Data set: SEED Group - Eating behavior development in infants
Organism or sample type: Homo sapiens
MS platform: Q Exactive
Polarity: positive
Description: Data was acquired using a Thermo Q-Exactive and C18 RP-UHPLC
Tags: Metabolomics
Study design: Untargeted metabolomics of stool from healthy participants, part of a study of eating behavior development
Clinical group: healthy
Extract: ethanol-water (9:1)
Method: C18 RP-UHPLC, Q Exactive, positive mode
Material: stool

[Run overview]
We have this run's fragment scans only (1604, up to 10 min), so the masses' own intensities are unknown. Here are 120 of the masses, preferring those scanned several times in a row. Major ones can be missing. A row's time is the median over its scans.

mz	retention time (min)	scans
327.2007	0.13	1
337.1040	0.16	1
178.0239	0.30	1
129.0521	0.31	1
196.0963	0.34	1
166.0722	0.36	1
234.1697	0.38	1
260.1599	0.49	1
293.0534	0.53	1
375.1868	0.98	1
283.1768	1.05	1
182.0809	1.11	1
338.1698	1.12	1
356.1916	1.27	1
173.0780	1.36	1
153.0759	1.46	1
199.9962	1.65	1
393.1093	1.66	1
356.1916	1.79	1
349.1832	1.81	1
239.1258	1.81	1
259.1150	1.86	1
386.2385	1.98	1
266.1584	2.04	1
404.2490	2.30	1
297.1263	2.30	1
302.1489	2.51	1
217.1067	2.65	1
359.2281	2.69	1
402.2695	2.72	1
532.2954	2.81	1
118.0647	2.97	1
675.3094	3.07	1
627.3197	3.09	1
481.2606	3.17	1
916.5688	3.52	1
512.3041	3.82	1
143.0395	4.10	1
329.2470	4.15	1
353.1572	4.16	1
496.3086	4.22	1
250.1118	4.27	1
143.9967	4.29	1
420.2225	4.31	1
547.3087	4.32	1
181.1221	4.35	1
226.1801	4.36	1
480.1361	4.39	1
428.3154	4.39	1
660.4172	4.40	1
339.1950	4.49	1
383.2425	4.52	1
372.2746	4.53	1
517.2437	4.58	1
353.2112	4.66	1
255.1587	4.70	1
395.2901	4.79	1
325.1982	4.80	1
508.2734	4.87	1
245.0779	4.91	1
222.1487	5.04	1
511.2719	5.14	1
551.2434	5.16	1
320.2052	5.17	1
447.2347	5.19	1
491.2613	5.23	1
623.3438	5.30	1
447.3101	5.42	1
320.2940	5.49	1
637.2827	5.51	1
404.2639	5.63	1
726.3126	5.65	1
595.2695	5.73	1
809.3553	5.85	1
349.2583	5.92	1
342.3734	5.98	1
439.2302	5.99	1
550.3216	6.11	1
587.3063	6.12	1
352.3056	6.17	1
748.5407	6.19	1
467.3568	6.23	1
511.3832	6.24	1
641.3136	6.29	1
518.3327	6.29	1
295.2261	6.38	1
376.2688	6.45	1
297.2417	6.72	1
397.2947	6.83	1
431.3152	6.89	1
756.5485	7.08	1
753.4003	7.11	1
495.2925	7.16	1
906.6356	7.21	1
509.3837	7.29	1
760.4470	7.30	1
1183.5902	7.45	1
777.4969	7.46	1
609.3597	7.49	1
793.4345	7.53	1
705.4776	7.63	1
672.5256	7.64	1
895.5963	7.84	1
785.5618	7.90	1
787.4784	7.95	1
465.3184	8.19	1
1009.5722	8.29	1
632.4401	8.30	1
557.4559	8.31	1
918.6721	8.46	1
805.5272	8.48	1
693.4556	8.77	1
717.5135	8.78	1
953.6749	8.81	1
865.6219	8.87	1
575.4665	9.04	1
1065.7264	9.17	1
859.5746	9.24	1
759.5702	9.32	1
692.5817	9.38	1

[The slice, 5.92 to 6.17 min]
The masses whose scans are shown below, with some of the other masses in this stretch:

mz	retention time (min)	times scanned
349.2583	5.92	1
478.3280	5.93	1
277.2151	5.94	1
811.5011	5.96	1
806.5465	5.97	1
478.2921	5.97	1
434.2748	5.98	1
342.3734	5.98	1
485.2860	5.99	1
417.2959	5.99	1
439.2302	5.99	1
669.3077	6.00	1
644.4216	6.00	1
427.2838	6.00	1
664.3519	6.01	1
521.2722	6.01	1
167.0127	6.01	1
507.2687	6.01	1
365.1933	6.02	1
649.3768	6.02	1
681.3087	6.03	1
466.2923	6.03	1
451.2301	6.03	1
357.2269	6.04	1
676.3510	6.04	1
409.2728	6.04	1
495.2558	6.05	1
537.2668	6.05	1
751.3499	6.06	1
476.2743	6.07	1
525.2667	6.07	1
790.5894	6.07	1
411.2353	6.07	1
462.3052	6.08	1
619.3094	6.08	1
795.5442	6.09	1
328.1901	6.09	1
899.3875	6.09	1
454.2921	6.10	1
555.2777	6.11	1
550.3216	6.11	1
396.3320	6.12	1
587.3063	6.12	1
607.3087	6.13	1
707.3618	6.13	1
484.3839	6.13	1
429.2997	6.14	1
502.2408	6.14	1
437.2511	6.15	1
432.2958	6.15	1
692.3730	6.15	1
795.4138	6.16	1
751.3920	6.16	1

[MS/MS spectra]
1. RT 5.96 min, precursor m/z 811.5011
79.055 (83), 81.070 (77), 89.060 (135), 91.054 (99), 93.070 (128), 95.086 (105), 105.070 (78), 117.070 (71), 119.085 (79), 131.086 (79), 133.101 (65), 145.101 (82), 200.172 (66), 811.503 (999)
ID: [M+Na]+ of C38H76O16; best candidate, uncertain: CCCCCCCCCC(=O)OCCOCCOCCOCCOCCOCCOCCOCCOCCOCCOCCOCCOCCOCCO. Another ion of the same compound would help confirm this.
Peaks:
  m/z 79.055 C6H7+
  m/z 81.070 C6H9+
  m/z 89.060 C4H9O2+
  m/z 91.054 C7H7+
  m/z 93.070 C7H9+
  m/z 95.086 C7H11+
  m/z 105.070 C8H9+
  m/z 117.070 C9H9+
  m/z 119.085 C9H11+
  m/z 131.086 C10H11+
  m/z 145.101 C11H13+
  m/z 811.503 C38H76NaO16+ precursor

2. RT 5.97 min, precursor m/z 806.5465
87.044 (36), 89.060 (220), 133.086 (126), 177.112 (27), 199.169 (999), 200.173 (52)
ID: Comes out with scan 1, and together they fit one molecule, C38H76O16, as [M+Na]+ there and [M+NH4]+ here. Likely CCCCCCCCCC(=O)OCCOCCOCCOCCOCCOCCOCCOCCOCCOCCOCCOCCOCCOCCO (C38H76O16, [M+NH4]+). Class: Fatty Acyls.
Peaks:
  m/z 89.060 C4H9O2+ (piece *CCOCCO)
  m/z 199.169 C12H23O2+ (piece *CCOC(=O)CCCCCCCCC)
Chance of each structure for C38H76O16 [M+NH4]+:
  CCCCCCCCCC(=O)OCCOCCOCCOCCOCCOCCOCCOCCOCCOCCOCCOCCOCCOCCO (73%)
  not listed (27%)

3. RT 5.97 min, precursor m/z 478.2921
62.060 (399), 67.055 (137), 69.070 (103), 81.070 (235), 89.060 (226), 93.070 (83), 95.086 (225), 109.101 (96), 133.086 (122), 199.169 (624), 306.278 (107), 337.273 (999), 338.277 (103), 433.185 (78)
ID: Level 3: LPE 18:2 | C23H44NO7P | [M+H]+.
Peaks:
  m/z 62.060 C2H8NO+
  m/z 67.055 C5H7+
  m/z 69.070 C5H9+
  m/z 81.070 C6H9+
  m/z 89.060 C4H9O2+
  m/z 93.070 C7H9+
  m/z 95.086 C7H11+
  m/z 109.101 C8H13+
  m/z 199.169 C12H23O2+
  m/z 306.278 C20H36NO+
  m/z 337.273 C21H37O3+

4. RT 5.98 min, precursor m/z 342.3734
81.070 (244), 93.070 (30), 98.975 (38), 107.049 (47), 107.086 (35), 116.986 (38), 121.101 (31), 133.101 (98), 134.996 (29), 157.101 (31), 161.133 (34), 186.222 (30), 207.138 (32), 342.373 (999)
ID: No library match. Formula candidates: C22H48NO+ 0.30. Low-mass fragments fit 107.086 C8H11+, 107.049 C7H7O+, 93.070 C7H9+, 81.070 C6H9+.

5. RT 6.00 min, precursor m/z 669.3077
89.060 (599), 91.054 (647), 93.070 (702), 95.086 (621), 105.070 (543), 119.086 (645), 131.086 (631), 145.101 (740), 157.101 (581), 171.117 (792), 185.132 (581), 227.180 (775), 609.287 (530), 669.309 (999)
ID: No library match. Formula candidates: C28H49N2O16+ 0.22. Precursor loses C2H4O2 to 609.287. Low-mass fragments fit 171.117 C13H15+, 157.101 C12H13+, 145.101 C11H13+, 131.086 C10H11+, 119.086 C9H11+, 105.070 C8H9+, 95.086 C7H11+, 93.070 C7H9+, 91.054 C7H7+, 89.060 C4H9O2+. Often a marker: 91.054 (benzyl or tropylium), 89.060 (polyethylene glycol unit); isomers are possible.

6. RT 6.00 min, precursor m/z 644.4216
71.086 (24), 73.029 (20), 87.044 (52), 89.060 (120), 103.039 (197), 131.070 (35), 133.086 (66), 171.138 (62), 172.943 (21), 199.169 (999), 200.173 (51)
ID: Likely CCCCCCCCCC(=O)OCCOCCOCCOCCOCCOCCOCCOCCOCCOCC(=O)O (C30H58O13, [M+NH4]+). Class: Carboxylic acids and derivatives.
Peaks:
  m/z 87.044 C4H7O2+
  m/z 89.060 C4H9O2+
  m/z 103.039 C4H7O3+ (piece *CCOCC(=O)O)
  m/z 171.138 C10H19O2+ (piece *OC(=O)CCCCCCCCC)
  m/z 199.169 C12H23O2+ (piece *CCOC(=O)CCCCCCCCC)
Chance of each structure for C30H58O13 [M+NH4]+:
  CCCCCCCCCC(=O)OCCOCCOCCOCCOCCOCCOCCOCCOCCOCC(=O)O (78%)
  not listed (22%)

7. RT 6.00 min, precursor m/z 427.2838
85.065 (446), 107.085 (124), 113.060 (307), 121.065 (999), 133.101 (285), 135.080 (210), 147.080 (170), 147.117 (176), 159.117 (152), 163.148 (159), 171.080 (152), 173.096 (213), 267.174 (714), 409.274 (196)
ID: Ion C27H39O4+, likely [M+H]+ of C27H38O4; structure open. Class: Steroids and steroid derivatives.
Peaks:
  m/z 85.065 C5H9O+
  m/z 107.085 C8H11+
  m/z 113.060 C6H9O2+
  m/z 121.065 C8H9O+
  m/z 135.080 C9H11O+
  m/z 147.080 C10H11O+
  m/z 147.117 C11H15+
  m/z 159.117 C12H15+
  m/z 163.148 C12H19+
  m/z 171.080 C12H11O+
  m/z 173.096 C12H13O+
  m/z 267.174 C19H23O+
  m/z 409.274 C27H37O3+ (loss of H2O)

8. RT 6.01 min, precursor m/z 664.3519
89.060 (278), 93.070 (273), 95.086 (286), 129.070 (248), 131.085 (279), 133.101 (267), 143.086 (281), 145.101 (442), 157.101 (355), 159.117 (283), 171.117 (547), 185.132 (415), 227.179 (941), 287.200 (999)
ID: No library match. Formula candidates: C31H54NO14+ 0.71. If right, neutral C31H50O14, [M+NH4]+. Under C31H54NO14+: fragment formulas: 287.200 C19H27O2+, 227.179 C17H23+, 185.132 C14H17+, 171.117 C13H15+, 159.117 C12H15+, 157.101 C12H13+, 145.101 C11H13+, 143.086 C11H11+, 131.085 C10H11+, 129.070 C10H9+, 95.086 C7H11+, 93.070 C7H9+, 89.060 C4H9O2+.

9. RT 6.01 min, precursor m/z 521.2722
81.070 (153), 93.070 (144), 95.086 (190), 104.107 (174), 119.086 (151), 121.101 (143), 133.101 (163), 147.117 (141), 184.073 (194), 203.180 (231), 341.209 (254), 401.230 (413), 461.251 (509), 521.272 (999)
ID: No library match. No formula scored well. Precursor loses C2H4O2 to 461.251, C6H12O6 to 341.209. Low-mass fragments fit 147.117 C11H15+, 119.086 C9H11+, 104.107 C5H14NO+, 95.086 C7H11+, 93.070 C7H9+, 81.070 C6H9+. Often a marker: 104.107 (choline); isomers are possible.

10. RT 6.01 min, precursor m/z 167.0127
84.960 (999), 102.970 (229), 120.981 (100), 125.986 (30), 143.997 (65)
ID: Likely inorganic or metal-containing ion.

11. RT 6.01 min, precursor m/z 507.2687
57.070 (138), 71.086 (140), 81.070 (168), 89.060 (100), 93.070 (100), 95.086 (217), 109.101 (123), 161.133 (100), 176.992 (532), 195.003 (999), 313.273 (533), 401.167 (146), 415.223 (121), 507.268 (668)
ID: Probably LPG 16:0, C22H45O9P, as [M+Na]+.
Peaks:
  m/z 57.070 C4H9+
  m/z 71.086 C5H11+
  m/z 81.070 C6H9+
  m/z 89.060 C4H9O2+
  m/z 93.070 C7H9+
  m/z 95.086 C7H11+
  m/z 109.101 C8H13+
  m/z 161.133 C12H17+
  m/z 176.992 C3H7NaO5P+
  m/z 195.003 C3H9NaO6P+
  m/z 313.273 C19H37O3+
  m/z 507.268 C22H45NaO9P+ precursor

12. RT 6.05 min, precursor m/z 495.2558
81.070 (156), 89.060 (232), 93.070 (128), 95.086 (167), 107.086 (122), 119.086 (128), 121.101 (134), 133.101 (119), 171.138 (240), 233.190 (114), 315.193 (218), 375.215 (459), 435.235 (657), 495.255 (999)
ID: Ion C24H40NaO9+, likely [M+Na]+ of C24H40O9; structure open.
Peaks:
  m/z 81.070 C6H9+
  m/z 89.060 C4H9O2+
  m/z 93.070 C7H9+
  m/z 95.086 C7H11+
  m/z 107.086 C8H11+
  m/z 119.086 C9H11+
  m/z 171.138 C10H19O2+
  m/z 233.190 C16H25O+
  m/z 315.193 C18H28NaO3+
  m/z 435.235 C22H36NaO7+ (loss of C2H4O2)
  m/z 495.255 C24H40NaO9+ precursor

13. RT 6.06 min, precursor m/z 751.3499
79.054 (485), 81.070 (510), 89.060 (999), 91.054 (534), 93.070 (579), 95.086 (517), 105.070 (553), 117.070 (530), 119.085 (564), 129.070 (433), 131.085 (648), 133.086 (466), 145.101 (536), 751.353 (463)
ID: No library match. Formula candidates: C38H55O15+ 0.20; C33H55N2O17+ 0.15; C36H56NaO15+ 0.09. Low-mass fragments fit 145.101 C11H13+, 131.085 C10H11+, 129.070 C10H9+, 119.085 C9H11+, 117.070 C9H9+, 105.070 C8H9+, 95.086 C7H11+, 93.070 C7H9+, 91.054 C7H7+, 89.060 C4H9O2+, 81.070 C6H9+, 79.054 C6H7+. Often a marker: 91.054 (benzyl or tropylium), 89.060 (polyethylene glycol unit); isomers are possible.

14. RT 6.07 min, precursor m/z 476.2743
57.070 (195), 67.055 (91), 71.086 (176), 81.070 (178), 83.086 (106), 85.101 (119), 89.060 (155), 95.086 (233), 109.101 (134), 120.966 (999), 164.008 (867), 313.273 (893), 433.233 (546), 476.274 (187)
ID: The ion is C21H44NNaO7P+. Class: Glycerophospholipids.
Peaks:
  m/z 57.070 C4H9+
  m/z 67.055 C5H7+
  m/z 71.086 C5H11+
  m/z 81.070 C6H9+
  m/z 83.086 C6H11+
  m/z 85.101 C6H13+
  m/z 89.060 C4H9O2+
  m/z 95.086 C7H11+
  m/z 109.101 C8H13+
  m/z 164.008 C2H8NNaO4P+
  m/z 313.273 C19H37O3+
  m/z 433.233 C19H39NaO7P+ (loss of C2H5N)
  m/z 476.274 C21H44NNaO7P+ precursor

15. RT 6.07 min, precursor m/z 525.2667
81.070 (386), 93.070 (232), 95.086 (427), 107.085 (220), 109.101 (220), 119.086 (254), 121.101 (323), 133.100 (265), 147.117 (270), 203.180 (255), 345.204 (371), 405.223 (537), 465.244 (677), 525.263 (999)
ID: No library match. No formula scored well. Precursor loses C6H12O6 to 345.204. Low-mass fragments fit 147.117 C11H15+, 119.086 C9H11+, 109.101 C8H13+, 107.085 C8H11+, 95.086 C7H11+, 93.070 C7H9+, 81.070 C6H9+.

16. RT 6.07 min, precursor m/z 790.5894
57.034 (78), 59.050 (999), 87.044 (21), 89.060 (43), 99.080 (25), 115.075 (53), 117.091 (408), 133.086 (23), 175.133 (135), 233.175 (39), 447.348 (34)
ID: Likely CC(O)COC(C)COC(C)COC(C)COC(C)COC(C)COC(C)COC(C)COC(C)COC(C)COC(C)COC(C)COC(C)CO (C39H80O14, [M+NH4]+).
Peaks:
  m/z 57.034 C3H5O+
  m/z 59.050 C3H7O+
  m/z 89.060 C4H9O2+ (piece *COC(C)CO)
  m/z 115.075 C6H11O2+
  m/z 117.091 C6H13O2+
  m/z 175.133 C9H19O3+
Chance of each structure for C39H80O14 [M+NH4]+:
  CC(O)COC(C)COC(C)COC(C)COC(C)COC(C)COC(C)COC(C)COC(C)COC(C)COC(C)COC(C)COC(C)CO (77%)
  not listed (23%)

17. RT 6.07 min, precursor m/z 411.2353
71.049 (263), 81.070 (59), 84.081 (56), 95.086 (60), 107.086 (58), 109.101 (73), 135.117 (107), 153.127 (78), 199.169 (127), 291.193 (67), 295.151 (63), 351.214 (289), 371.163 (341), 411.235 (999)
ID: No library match. No formula scored well. Precursor loses C2H4O2 to 351.214. Low-mass fragments fit 153.127 C10H17O+, 135.117 C10H15+, 109.101 C8H13+, 107.086 C8H11+, 95.086 C7H11+, 84.081 C5H10N+, 81.070 C6H9+, 71.049 C4H7O+. Often a marker: 84.081 (lysine or pipecolate immonium); isomers are possible.

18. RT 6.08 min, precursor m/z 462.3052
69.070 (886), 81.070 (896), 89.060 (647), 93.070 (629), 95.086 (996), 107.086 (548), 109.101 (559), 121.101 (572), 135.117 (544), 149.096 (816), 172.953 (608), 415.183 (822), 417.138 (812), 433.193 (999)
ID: Best ion formula, uncertain: C23H44NO8+. The call may need more than this one scan.
Peaks:
  m/z 69.070 C5H9+
  m/z 81.070 C6H9+
  m/z 89.060 C4H9O2+
  m/z 93.070 C7H9+
  m/z 95.086 C7H11+
  m/z 107.086 C8H11+
  m/z 109.101 C8H13+
  m/z 135.117 C10H15+
  m/z 149.096 C10H13O+

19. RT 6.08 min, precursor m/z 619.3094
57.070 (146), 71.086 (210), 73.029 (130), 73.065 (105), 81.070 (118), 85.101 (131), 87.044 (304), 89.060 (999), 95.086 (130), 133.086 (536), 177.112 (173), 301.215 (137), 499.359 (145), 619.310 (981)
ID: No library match. Formula candidates: C33H47O11+ 0.68. If right, neutral C33H46O11, [M+H]+. Under C33H47O11+: fragment formulas: 301.215 C20H29O2+, 177.112 C8H17O4+, 95.086 C7H11+, 89.060 C4H9O2+, 87.044 C4H7O2+, 85.101 C6H13+, 81.070 C6H9+, 73.065 C4H9O+, 73.029 C3H5O2+, 71.086 C5H11+, 57.070 C4H9+.

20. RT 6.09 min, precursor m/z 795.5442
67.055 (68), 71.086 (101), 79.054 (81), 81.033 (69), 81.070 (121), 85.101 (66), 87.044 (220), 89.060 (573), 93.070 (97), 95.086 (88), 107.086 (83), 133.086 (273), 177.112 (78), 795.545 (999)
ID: Elutes with scan 16, and the two masses fit one molecule, C39H80O14, as [M+NH4]+ there and [M+Na]+ here. Likely CC(O)COC(C)COC(C)COC(C)COC(C)COC(C)COC(C)COC(C)COC(C)COC(C)COC(C)COC(C)COC(C)CO (C39H80O14, [M+Na]+). Class: Organooxygen compounds. Another ion of the same compound would help confirm this.
Peaks:
  m/z 67.055 C5H7+
  m/z 71.086 C5H11+
  m/z 79.054 C6H7+
  m/z 81.033 C5H5O+
  m/z 81.070 C6H9+
  m/z 85.101 C6H13+
  m/z 87.044 C4H7O2+
  m/z 89.060 C4H9O2+ (piece *COC(C)CO)
  m/z 93.070 C7H9+
  m/z 95.086 C7H11+
  m/z 107.086 C8H11+
  m/z 177.112 C8H17O4+
  m/z 795.545 C39H80NaO14+ precursor

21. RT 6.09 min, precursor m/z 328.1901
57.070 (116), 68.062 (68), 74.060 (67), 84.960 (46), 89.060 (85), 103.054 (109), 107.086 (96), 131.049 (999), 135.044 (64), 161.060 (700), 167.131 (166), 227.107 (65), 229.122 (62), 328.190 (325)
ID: The ion is C20H26NO3+.
Peaks:
  m/z 57.070 C4H9+
  m/z 74.060 C3H8NO+
  m/z 103.054 C8H7+
  m/z 107.086 C8H11+
  m/z 131.049 C9H7O+
  m/z 135.044 C8H7O2+
  m/z 161.060 C10H9O2+
  m/z 227.107 C15H15O2+
  m/z 229.122 C15H17O2+ (loss of C5H9NO)
  m/z 328.190 C20H26NO3+ precursor

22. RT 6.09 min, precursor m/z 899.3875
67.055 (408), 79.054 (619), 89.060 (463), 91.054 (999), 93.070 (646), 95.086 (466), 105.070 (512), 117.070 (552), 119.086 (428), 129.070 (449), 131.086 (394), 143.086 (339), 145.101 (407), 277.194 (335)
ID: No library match. No formula scored well. Low-mass fragments fit 145.101 C11H13+, 143.086 C11H11+, 131.086 C10H11+, 129.070 C10H9+, 119.086 C9H11+, 117.070 C9H9+, 105.070 C8H9+, 95.086 C7H11+, 93.070 C7H9+, 91.054 C7H7+, 89.060 C4H9O2+, 79.054 C6H7+, 67.055 C5H7+. Often a marker: 91.054 (benzyl or tropylium), 89.060 (polyethylene glycol unit); isomers are possible.

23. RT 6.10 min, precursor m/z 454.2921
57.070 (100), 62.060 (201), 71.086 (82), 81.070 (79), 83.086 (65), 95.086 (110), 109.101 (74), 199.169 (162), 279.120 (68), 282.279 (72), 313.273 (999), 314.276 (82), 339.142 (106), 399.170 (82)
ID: Lipid: LPE 16:0 (C21H44NO7P, [M+H]+).
Peaks:
  m/z 57.070 C4H9+
  m/z 62.060 C2H8NO+
  m/z 71.086 C5H11+
  m/z 81.070 C6H9+
  m/z 83.086 C6H11+
  m/z 95.086 C7H11+
  m/z 109.101 C8H13+
  m/z 199.169 C12H23O2+
  m/z 282.279 C18H36NO+
  m/z 313.273 C19H37O3+

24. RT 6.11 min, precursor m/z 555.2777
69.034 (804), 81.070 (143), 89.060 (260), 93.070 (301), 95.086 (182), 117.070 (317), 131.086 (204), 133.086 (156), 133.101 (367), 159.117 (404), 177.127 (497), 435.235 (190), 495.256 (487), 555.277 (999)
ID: Best ion formula, uncertain: C26H44NaO11+. Another ion of the same compound would help confirm this.
Peaks:
  m/z 69.034 C4H5O+
  m/z 81.070 C6H9+
  m/z 89.060 C4H9O2+
  m/z 93.070 C7H9+
  m/z 95.086 C7H11+
  m/z 117.070 C9H9+
  m/z 131.086 C10H11+
  m/z 159.117 C12H15+
  m/z 177.127 C12H17O+
  m/z 435.235 C22H36NaO7+
  m/z 495.256 C24H40NaO9+ (loss of C2H4O2)
  m/z 555.277 C26H44NaO11+ precursor

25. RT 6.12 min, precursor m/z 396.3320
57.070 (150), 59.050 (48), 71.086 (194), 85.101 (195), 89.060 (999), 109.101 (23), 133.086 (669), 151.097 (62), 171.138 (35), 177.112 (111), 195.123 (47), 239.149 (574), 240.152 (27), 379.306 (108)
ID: Tentatively 2-[2-[2-[2-(2-decoxyethoxy)ethoxy]ethoxy]ethoxy]ethanol, CCCCCCCCCCOCCOCCOCCOCCOCCO or a related isomer (C20H42O6, [M+NH4]+). Class: Organooxygen compounds.
Peaks:
  m/z 57.070 C4H9+
  m/z 59.050 C3H7O+
  m/z 71.086 C5H11+
  m/z 85.101 C6H13+
  m/z 89.060 C4H9O2+
  m/z 151.097 C6H15O4+
  m/z 177.112 C8H17O4+
  m/z 195.123 C8H19O5+
  m/z 239.149 C10H23O6+
  m/z 379.306 C20H43O6+ (loss of NH3)

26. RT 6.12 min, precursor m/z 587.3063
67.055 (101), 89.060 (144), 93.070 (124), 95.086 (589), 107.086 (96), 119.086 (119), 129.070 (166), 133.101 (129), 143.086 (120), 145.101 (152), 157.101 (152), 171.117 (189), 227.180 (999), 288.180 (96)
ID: Best ion formula, uncertain: C29H47O12+.
Peaks:
  m/z 67.055 C5H7+
  m/z 89.060 C4H9O2+
  m/z 93.070 C7H9+
  m/z 95.086 C7H11+
  m/z 107.086 C8H11+
  m/z 119.086 C9H11+
  m/z 129.070 C10H9+
  m/z 143.086 C11H11+
  m/z 145.101 C11H13+
  m/z 157.101 C12H13+
  m/z 171.117 C13H15+
  m/z 227.180 C17H23+

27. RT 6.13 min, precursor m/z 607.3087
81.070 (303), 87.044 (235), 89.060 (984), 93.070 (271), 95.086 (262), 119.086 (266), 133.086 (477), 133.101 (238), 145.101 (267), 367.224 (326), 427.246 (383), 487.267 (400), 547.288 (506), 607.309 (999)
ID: Best ion formula, uncertain: C30H48NaO11+. Another ion of the same compound would help confirm this.
Peaks:
  m/z 81.070 C6H9+
  m/z 87.044 C4H7O2+
  m/z 89.060 C4H9O2+
  m/z 93.070 C7H9+
  m/z 95.086 C7H11+
  m/z 119.086 C9H11+
  m/z 145.101 C11H13+
  m/z 367.224 C22H32NaO3+
  m/z 427.246 C24H36NaO5+
  m/z 547.288 C28H44NaO9+ (loss of C2H4O2)
  m/z 607.309 C30H48NaO11+ precursor

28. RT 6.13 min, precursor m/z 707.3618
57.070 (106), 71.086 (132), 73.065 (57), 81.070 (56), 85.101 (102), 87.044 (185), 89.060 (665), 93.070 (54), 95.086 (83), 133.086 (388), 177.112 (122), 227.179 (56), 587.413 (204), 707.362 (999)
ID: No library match. No formula scored well. Low-mass fragments fit 95.086 C7H11+, 93.070 C7H9+, 89.060 C4H9O2+, 87.044 C4H7O2+, 85.101 C6H13+, 81.070 C6H9+, 73.065 C4H9O+, 71.086 C5H11+, 57.070 C4H9+. Often a marker: 89.060 (polyethylene glycol unit); isomers are possible.

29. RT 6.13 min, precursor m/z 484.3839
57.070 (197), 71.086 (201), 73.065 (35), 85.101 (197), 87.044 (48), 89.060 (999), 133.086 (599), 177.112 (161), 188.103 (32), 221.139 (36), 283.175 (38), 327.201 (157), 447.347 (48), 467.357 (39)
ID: Tentatively CCCCCCCCCCOCCOCCOCCOCCOCCOCCOCCO or a related isomer (C24H50O8, [M+NH4]+).
Peaks:
  m/z 57.070 C4H9+
  m/z 71.086 C5H11+
  m/z 85.101 C6H13+
  m/z 87.044 C4H7O2+
  m/z 89.060 C4H9O2+
  m/z 177.112 C8H17O4+
  m/z 327.201 C14H31O8+

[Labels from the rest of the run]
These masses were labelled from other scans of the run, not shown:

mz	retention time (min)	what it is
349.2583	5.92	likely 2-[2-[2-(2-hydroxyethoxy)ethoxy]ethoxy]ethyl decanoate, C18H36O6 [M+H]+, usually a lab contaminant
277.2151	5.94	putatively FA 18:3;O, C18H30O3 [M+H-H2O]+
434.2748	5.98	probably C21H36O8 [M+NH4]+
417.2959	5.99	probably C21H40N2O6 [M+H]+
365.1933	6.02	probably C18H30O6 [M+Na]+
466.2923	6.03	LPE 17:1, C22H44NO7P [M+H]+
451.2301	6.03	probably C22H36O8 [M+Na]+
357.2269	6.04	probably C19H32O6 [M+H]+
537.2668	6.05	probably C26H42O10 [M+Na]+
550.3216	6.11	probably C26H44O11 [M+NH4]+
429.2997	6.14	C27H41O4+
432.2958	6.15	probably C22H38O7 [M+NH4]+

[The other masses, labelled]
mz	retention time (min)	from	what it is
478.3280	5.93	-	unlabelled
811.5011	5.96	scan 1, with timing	probably [M+Na]+ of the molecule that gives 806.5465 (C38H76O16), usually a lab contaminant
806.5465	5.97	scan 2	likely CCCCCCCCCC(=O)OCCOCCOCCOCCOCCOCCOCCOCCOCCOCCOCCOCCOCCOCCO, C38H76O16 [M+NH4]+, usually a lab contaminant
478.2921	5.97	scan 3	LPE 18:2, C23H44NO7P [M+H]+
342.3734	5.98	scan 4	unlabelled
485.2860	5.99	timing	probably [M+H]+ of the molecule that gives 507.2687 (likely LPG 16:0)
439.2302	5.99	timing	probably [M+Na]+ of the molecule that gives 434.2748 (C21H36O8)
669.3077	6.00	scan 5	unlabelled
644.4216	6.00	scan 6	likely CCCCCCCCCC(=O)OCCOCCOCCOCCOCCOCCOCCOCCOCCOCC(=O)O, C30H58O13 [M+NH4]+, usually a lab contaminant
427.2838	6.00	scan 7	probably C27H38O4 [M+H]+
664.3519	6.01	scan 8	unlabelled
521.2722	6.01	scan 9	unlabelled
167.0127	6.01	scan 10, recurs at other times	probably an inorganic or metal-containing ion (perhaps background, or a peak's tail)
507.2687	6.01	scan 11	likely LPG 16:0, C22H45O9P [M+Na]+
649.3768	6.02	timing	probably [M+Na]+ of the molecule that gives 644.4216 (C30H58O13), usually a lab contaminant
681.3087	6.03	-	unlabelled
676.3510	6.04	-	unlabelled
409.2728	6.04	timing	probably [M+H-H2O]+ of the molecule that gives 427.2838 (C27H38O4)
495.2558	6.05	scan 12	probably C24H40O9 [M+Na]+
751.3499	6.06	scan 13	unlabelled
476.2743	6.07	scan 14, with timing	probably [M+Na]+ of the molecule that gives 454.2921 (LPE 16:0)
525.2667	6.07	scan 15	unlabelled
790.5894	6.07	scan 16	likely CC(O)COC(C)COC(C)COC(C)COC(C)COC(C)COC(C)COC(C)COC(C)COC(C)COC(C)COC(C)COC(C)CO, C39H80O14 [M+NH4]+, usually a lab contaminant
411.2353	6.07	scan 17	unlabelled
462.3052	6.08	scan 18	tentatively C23H44NO8+
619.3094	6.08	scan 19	unlabelled
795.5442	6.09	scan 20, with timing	probably [M+Na]+ of the molecule that gives 790.5894 (C39H80O14), usually a lab contaminant
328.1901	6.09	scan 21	C20H26NO3+
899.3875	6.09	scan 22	unlabelled
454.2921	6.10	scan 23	LPE 16:0, C21H44NO7P [M+H]+
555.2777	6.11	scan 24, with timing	probably [M+Na]+ of the molecule that gives 550.3216 (C26H44O11)
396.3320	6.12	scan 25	tentatively 2-[2-[2-[2-(2-decoxyethoxy)ethoxy]ethoxy]ethoxy]ethanol or an isomer, C20H42O6 [M+NH4]+, usually a lab contaminant
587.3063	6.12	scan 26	tentatively C29H47O12+
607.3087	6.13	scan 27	tentatively C30H48NaO11+
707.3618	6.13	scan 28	unlabelled
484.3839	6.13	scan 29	tentatively CCCCCCCCCCOCCOCCOCCOCCOCCOCCOCCO or an isomer, C24H50O8 [M+NH4]+, usually a lab contaminant
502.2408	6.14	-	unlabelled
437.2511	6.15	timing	probably [M+Na]+ of the molecule that gives 432.2958 (C22H38O7)
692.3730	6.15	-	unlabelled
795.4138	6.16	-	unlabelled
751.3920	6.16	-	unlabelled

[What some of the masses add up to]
- At 5.97 min, 2 masses probably come from one molecule, likely CCCCCCCCCC(=O)OCCOCCOCCOCCOCCOCCOCCOCCOCCOCCOCCOCCOCCOCCO (C38H76O16), usually a lab contaminant: 806.5465 [M+NH4]+ and 811.5011 [M+Na]+.
- At 5.98 min, 2 masses probably come from one molecule, C21H36O8: 434.2748 [M+NH4]+ and 439.2302 [M+Na]+.
- At 6.00 min, 2 masses probably come from one molecule, likely CCCCCCCCCC(=O)OCCOCCOCCOCCOCCOCCOCCOCCOCCOCC(=O)O (C30H58O13), usually a lab contaminant: 644.4216 [M+NH4]+ and 649.3768 [M+Na]+.
- At 6.00 min, 2 masses probably come from one molecule, C27H38O4: 427.2838 [M+H]+ and 409.2728 [M+H-H2O]+.
- At 6.01 min, 2 masses probably come from one molecule, likely LPG 16:0 (C22H45O9P): 507.2687 [M+Na]+ and 485.2860 [M+H]+.
- At 6.07 min, 2 masses probably come from one molecule, likely CC(O)COC(C)COC(C)COC(C)COC(C)COC(C)COC(C)COC(C)COC(C)COC(C)COC(C)COC(C)COC(C)CO (C39H80O14), usually a lab contaminant: 790.5894 [M+NH4]+ and 795.5442 [M+Na]+.
- At 6.10 min, 2 masses probably come from one molecule, LPE 16:0 (C21H44NO7P): 454.2921 [M+H]+ and 476.2743 [M+Na]+.
- At 6.11 min, 2 masses probably come from one molecule, C26H44O11: 550.3216 [M+NH4]+ and 555.2777 [M+Na]+.
- At 6.15 min, 2 masses probably come from one molecule, C22H38O7: 432.2958 [M+NH4]+ and 437.2511 [M+Na]+.